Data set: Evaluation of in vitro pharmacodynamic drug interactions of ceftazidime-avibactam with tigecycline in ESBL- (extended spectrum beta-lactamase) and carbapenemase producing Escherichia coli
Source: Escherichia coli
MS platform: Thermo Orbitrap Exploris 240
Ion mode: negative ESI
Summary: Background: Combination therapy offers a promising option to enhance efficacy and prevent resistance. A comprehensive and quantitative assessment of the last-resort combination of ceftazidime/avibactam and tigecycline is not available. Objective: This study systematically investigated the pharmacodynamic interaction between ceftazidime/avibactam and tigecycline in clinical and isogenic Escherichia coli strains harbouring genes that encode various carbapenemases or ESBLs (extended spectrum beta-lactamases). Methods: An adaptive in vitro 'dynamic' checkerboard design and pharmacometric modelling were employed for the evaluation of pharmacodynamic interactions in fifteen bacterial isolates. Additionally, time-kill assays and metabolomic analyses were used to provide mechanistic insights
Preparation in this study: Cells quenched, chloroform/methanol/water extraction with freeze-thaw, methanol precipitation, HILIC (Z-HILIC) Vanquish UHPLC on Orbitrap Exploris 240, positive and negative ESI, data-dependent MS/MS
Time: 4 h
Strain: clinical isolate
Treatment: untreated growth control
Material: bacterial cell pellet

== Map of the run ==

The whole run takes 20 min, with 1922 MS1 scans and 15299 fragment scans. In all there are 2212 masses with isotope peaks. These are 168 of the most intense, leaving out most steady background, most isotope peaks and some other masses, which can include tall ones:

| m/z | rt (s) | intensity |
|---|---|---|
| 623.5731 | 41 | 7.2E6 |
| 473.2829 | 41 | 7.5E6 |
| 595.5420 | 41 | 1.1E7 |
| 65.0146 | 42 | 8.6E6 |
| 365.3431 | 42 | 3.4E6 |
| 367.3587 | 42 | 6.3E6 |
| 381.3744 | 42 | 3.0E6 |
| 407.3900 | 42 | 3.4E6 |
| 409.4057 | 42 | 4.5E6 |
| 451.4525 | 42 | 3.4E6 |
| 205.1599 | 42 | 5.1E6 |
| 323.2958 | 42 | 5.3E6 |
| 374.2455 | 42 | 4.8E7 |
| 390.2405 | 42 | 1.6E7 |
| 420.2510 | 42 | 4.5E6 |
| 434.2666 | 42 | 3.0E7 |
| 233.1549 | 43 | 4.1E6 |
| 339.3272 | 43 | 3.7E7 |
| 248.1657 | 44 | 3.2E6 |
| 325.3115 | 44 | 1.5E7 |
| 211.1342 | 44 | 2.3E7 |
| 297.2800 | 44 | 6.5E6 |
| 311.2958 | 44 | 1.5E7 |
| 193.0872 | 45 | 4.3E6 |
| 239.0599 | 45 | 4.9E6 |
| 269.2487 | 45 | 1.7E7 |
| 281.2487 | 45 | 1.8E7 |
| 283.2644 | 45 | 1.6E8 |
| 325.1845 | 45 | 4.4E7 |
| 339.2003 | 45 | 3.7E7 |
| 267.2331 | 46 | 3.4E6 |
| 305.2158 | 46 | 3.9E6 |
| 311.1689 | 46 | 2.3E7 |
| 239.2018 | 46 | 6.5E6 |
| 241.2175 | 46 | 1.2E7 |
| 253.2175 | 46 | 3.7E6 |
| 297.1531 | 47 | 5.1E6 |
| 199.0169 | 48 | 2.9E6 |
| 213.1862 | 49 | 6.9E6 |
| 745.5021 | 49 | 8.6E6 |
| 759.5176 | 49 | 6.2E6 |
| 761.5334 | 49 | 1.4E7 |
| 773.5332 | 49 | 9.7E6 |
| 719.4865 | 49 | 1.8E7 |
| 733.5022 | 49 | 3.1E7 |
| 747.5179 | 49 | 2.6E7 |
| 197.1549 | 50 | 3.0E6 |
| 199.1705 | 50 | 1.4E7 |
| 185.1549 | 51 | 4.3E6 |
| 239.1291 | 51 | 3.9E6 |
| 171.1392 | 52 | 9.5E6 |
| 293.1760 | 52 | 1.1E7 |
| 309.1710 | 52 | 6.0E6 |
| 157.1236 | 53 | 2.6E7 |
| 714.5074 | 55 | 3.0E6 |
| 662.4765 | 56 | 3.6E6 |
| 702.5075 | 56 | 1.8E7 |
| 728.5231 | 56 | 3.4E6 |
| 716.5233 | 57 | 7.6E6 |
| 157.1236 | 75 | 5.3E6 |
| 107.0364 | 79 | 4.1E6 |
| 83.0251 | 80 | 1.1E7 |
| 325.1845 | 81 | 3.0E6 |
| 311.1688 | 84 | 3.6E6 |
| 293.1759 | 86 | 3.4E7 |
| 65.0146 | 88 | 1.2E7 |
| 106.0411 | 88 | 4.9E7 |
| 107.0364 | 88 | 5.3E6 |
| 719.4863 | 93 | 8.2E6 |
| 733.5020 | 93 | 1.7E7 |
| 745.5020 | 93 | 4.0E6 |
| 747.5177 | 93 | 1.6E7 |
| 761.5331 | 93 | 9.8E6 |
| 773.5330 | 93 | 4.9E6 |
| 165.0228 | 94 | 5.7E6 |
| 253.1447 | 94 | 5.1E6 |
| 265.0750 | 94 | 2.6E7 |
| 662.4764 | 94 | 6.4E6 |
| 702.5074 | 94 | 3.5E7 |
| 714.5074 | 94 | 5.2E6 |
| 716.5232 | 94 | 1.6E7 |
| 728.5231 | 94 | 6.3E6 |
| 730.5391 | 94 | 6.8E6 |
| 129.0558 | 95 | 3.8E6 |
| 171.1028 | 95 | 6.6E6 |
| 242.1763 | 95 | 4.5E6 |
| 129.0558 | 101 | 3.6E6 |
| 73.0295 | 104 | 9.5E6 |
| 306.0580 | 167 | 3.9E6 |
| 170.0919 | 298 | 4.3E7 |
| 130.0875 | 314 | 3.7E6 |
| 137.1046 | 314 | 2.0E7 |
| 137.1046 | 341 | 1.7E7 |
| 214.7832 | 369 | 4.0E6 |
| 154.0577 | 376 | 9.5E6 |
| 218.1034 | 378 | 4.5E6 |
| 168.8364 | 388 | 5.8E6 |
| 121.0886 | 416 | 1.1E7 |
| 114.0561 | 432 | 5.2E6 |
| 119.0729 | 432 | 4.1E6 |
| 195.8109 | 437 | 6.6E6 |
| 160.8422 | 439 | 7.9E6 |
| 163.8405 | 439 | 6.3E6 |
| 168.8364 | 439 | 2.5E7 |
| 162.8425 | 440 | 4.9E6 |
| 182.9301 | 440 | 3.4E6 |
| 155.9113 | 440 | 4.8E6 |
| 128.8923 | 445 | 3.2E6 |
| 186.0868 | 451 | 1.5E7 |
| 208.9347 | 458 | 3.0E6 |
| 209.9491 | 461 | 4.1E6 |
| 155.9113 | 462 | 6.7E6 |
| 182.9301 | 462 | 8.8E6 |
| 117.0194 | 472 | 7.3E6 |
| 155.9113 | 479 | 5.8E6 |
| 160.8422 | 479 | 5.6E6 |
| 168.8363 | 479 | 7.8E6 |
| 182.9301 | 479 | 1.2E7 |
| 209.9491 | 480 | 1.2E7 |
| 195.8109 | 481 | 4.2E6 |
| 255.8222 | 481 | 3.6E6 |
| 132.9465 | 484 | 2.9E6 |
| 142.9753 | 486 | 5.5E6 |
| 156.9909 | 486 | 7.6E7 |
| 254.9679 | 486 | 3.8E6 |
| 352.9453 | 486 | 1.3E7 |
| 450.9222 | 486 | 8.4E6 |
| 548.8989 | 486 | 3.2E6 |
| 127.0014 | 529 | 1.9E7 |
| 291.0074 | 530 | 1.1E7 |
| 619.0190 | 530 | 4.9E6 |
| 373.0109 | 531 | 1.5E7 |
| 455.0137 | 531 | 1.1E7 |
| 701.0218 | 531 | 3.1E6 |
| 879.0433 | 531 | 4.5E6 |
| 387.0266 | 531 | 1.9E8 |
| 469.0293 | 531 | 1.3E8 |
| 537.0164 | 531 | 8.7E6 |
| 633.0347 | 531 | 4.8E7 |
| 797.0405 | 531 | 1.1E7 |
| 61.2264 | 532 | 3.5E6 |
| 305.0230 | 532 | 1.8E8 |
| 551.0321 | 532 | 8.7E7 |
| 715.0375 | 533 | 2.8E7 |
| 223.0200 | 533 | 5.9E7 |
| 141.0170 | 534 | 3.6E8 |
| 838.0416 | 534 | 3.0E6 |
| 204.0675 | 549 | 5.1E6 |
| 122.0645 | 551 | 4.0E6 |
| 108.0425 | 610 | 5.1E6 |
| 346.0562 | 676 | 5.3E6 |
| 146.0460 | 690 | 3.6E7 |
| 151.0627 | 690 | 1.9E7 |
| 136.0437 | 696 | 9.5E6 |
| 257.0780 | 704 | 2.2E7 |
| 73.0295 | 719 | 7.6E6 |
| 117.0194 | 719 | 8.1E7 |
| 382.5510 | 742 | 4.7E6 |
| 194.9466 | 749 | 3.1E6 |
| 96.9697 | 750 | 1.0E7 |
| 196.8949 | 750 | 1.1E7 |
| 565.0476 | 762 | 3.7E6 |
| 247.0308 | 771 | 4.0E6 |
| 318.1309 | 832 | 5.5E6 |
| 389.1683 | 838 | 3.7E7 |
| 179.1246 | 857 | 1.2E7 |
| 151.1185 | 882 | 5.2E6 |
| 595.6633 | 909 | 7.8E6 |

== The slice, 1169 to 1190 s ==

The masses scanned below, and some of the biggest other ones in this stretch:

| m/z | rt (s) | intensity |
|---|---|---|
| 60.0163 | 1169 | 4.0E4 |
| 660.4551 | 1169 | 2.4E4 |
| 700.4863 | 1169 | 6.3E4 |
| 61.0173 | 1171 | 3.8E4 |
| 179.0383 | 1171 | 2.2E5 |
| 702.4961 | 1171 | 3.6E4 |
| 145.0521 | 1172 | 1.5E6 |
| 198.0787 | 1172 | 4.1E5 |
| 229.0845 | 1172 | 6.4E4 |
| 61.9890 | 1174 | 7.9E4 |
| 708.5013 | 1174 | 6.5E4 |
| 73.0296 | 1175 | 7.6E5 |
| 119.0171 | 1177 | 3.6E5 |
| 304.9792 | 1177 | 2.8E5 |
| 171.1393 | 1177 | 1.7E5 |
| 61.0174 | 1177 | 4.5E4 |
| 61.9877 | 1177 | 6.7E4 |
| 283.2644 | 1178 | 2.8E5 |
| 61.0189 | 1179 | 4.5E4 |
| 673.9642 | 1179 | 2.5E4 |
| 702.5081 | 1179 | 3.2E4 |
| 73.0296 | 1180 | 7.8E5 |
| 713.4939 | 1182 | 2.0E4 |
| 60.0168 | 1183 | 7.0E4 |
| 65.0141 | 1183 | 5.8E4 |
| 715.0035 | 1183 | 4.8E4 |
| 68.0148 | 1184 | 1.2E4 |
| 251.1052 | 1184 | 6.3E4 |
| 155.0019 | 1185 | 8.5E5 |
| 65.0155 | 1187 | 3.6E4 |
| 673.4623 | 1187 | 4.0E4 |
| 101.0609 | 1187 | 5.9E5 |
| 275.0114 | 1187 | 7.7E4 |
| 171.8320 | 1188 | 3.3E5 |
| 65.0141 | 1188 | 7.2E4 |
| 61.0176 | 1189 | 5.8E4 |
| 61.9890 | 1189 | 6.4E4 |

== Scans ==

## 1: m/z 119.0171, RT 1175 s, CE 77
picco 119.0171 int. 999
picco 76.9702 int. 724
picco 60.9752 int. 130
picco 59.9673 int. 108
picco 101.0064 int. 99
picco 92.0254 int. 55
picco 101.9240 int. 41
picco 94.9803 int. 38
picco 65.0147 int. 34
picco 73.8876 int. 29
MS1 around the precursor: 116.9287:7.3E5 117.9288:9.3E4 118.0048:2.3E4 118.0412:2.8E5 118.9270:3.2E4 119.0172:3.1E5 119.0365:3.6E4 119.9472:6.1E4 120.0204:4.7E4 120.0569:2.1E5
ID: Losses from the precursor: H2O to 101.0064, C3H6 to 76.9702.

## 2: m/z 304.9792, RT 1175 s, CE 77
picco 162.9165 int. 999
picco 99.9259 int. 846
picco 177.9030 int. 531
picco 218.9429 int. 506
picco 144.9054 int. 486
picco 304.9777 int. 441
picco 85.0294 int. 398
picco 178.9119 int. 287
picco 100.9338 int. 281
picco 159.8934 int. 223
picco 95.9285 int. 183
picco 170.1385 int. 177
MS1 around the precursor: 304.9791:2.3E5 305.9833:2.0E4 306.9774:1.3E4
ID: Reads as inorganic or metal-containing ion.

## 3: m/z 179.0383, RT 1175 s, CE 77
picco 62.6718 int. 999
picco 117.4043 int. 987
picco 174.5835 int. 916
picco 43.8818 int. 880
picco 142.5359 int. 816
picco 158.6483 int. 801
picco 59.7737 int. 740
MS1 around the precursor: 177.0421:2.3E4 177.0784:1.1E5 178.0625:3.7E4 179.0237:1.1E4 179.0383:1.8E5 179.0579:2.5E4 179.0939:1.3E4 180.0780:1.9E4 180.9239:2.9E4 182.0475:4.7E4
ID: Ion formula C6H11O4S-; adduct and structure open. This scan alone may not settle the call. Much of the strong signal is not assigned to this ion.

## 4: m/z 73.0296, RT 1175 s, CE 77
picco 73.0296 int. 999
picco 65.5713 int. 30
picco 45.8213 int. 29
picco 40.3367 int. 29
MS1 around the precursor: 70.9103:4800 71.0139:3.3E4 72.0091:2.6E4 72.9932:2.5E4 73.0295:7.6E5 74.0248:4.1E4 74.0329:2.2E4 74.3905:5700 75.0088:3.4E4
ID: Ion formula probably C3H5O2-. This scan alone may not settle the call.

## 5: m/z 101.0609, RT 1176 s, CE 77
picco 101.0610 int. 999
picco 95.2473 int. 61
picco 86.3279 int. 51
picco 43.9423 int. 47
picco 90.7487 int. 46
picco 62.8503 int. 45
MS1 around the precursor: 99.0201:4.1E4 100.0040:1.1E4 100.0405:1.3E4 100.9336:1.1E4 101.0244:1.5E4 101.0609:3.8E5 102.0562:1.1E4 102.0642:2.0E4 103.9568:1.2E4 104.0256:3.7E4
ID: Ion formula C5H9O2-; adduct and structure open. This scan alone may not settle the call.

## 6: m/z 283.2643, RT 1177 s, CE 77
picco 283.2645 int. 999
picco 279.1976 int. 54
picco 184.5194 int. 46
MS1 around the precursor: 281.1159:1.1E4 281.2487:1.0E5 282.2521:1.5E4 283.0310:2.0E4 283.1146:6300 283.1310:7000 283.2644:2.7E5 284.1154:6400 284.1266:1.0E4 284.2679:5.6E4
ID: Ion formula C18H35O2-; adduct and structure open. This scan alone may not settle the call.

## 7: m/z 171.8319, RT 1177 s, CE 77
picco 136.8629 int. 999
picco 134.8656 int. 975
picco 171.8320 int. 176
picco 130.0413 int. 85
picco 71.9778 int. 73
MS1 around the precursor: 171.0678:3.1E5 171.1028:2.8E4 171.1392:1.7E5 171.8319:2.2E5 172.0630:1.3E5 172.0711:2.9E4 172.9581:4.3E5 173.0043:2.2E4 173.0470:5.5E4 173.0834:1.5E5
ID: Reads as inorganic or metal-containing ion. This scan alone may not settle the call.

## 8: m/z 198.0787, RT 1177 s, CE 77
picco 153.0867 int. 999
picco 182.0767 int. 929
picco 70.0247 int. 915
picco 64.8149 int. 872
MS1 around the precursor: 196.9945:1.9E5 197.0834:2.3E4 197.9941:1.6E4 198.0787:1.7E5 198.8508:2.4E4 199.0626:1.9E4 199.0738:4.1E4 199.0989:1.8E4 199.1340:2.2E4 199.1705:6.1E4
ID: Ion formula C10H8N5-; adduct and structure open. This scan alone may not settle the call. Much of the strong signal is not assigned to this ion.

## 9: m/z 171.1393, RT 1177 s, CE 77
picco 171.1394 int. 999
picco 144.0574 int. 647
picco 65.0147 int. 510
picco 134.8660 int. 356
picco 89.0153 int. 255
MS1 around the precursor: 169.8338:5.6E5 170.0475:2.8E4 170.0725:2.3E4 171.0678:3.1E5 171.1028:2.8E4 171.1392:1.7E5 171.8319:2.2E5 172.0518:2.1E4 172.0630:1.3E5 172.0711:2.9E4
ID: Ion formula C10H19O2-; adduct and structure open. This scan alone may not settle the call. The spectrum may be mixed.

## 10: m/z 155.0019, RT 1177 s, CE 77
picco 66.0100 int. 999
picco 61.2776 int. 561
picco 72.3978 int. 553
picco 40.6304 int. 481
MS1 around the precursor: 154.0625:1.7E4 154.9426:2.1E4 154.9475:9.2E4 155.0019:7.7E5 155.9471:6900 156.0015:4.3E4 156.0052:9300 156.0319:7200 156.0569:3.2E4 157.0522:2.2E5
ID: Ion formula probably C3H7O5S-. This scan alone may not settle the call.

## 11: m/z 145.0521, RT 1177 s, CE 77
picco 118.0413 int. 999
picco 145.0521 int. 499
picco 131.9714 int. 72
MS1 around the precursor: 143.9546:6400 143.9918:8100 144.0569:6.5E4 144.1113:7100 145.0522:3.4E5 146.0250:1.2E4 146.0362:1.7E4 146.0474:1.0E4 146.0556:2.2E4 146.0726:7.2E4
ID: Ion C7H5N4-, likely [M-H]- of C7H6N4; structure open. This scan alone may not settle the call.
Ranked candidates for C7H6N4 [M-H]-: 2-[2-(cyanomethyl)-1H-imidazol-5-yl]acetonitrile, N#CCc1cnc(CC#N)[nH]1 (0.10); something else (0.90)
Peak formulas, by exact mass: 118.0413 C6H4N3- (HCN lost); 145.0521 precursor

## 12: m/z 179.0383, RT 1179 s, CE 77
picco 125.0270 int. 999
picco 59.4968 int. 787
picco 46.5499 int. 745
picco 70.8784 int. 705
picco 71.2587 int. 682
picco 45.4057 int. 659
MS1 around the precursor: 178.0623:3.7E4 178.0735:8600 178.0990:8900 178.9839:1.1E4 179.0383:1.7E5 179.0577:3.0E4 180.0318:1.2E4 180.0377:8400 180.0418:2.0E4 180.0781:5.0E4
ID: Ion formula C6H11O4S-; adduct and structure open. This scan alone may not settle the call. Much of the strong signal is not assigned to this ion.

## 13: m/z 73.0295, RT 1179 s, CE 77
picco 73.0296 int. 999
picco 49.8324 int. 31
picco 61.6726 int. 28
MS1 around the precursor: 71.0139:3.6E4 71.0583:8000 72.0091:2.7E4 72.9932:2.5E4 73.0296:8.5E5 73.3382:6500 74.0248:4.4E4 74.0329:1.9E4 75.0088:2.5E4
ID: Ion formula probably C3H5O2-. This scan alone may not settle the call.

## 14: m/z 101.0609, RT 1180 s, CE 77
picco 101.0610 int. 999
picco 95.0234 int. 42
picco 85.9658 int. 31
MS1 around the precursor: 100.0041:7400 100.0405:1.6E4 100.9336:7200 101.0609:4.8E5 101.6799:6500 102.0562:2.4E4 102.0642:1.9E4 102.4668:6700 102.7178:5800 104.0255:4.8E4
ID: Ion formula C5H9O2-; adduct and structure open. This scan alone may not settle the call.

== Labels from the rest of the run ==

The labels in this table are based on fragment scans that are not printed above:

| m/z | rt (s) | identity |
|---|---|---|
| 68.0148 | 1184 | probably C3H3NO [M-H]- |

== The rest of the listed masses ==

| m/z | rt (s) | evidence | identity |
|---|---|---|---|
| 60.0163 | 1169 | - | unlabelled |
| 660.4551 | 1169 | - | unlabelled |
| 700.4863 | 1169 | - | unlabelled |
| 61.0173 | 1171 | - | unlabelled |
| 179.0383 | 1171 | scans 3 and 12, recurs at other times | probably C6H11O4S- (the spectrum may be mixed) (perhaps background, or a peak's tail) |
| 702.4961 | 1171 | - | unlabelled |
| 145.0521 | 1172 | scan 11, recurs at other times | probably C7H6N4 [M-H]- (perhaps background, or a peak's tail) |
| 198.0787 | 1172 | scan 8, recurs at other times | probably C10H8N5- (the spectrum may be mixed) (perhaps background, or a peak's tail) |
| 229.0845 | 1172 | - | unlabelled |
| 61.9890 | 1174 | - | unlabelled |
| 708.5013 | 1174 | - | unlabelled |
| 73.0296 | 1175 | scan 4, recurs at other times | tentatively C3H5O2- (perhaps background, or a peak's tail) |
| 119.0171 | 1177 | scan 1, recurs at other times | unlabelled (perhaps background, or a peak's tail) |
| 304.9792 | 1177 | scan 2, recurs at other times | probably an inorganic or metal-containing ion (perhaps background, or a peak's tail) |
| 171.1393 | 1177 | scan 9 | probably C10H19O2- (the spectrum may be mixed) |
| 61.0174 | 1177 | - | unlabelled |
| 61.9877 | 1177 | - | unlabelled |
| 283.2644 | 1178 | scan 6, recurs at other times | probably C18H35O2- (perhaps background, or a peak's tail) |
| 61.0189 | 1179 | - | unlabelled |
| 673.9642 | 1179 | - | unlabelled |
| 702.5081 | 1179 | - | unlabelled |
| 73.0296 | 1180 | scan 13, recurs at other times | tentatively C3H5O2- (perhaps background, or a peak's tail) |
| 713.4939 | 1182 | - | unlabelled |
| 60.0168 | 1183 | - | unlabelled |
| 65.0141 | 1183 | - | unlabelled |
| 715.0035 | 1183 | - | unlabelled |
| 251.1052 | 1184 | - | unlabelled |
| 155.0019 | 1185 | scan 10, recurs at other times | tentatively C3H7O5S- (perhaps background, or a peak's tail) |
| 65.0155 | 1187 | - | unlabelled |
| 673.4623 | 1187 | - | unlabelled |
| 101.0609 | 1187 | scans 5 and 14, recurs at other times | probably C5H9O2- (perhaps background, or a peak's tail) |
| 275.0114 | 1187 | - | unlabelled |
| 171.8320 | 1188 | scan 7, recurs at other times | probably an inorganic or metal-containing ion (perhaps background, or a peak's tail) |
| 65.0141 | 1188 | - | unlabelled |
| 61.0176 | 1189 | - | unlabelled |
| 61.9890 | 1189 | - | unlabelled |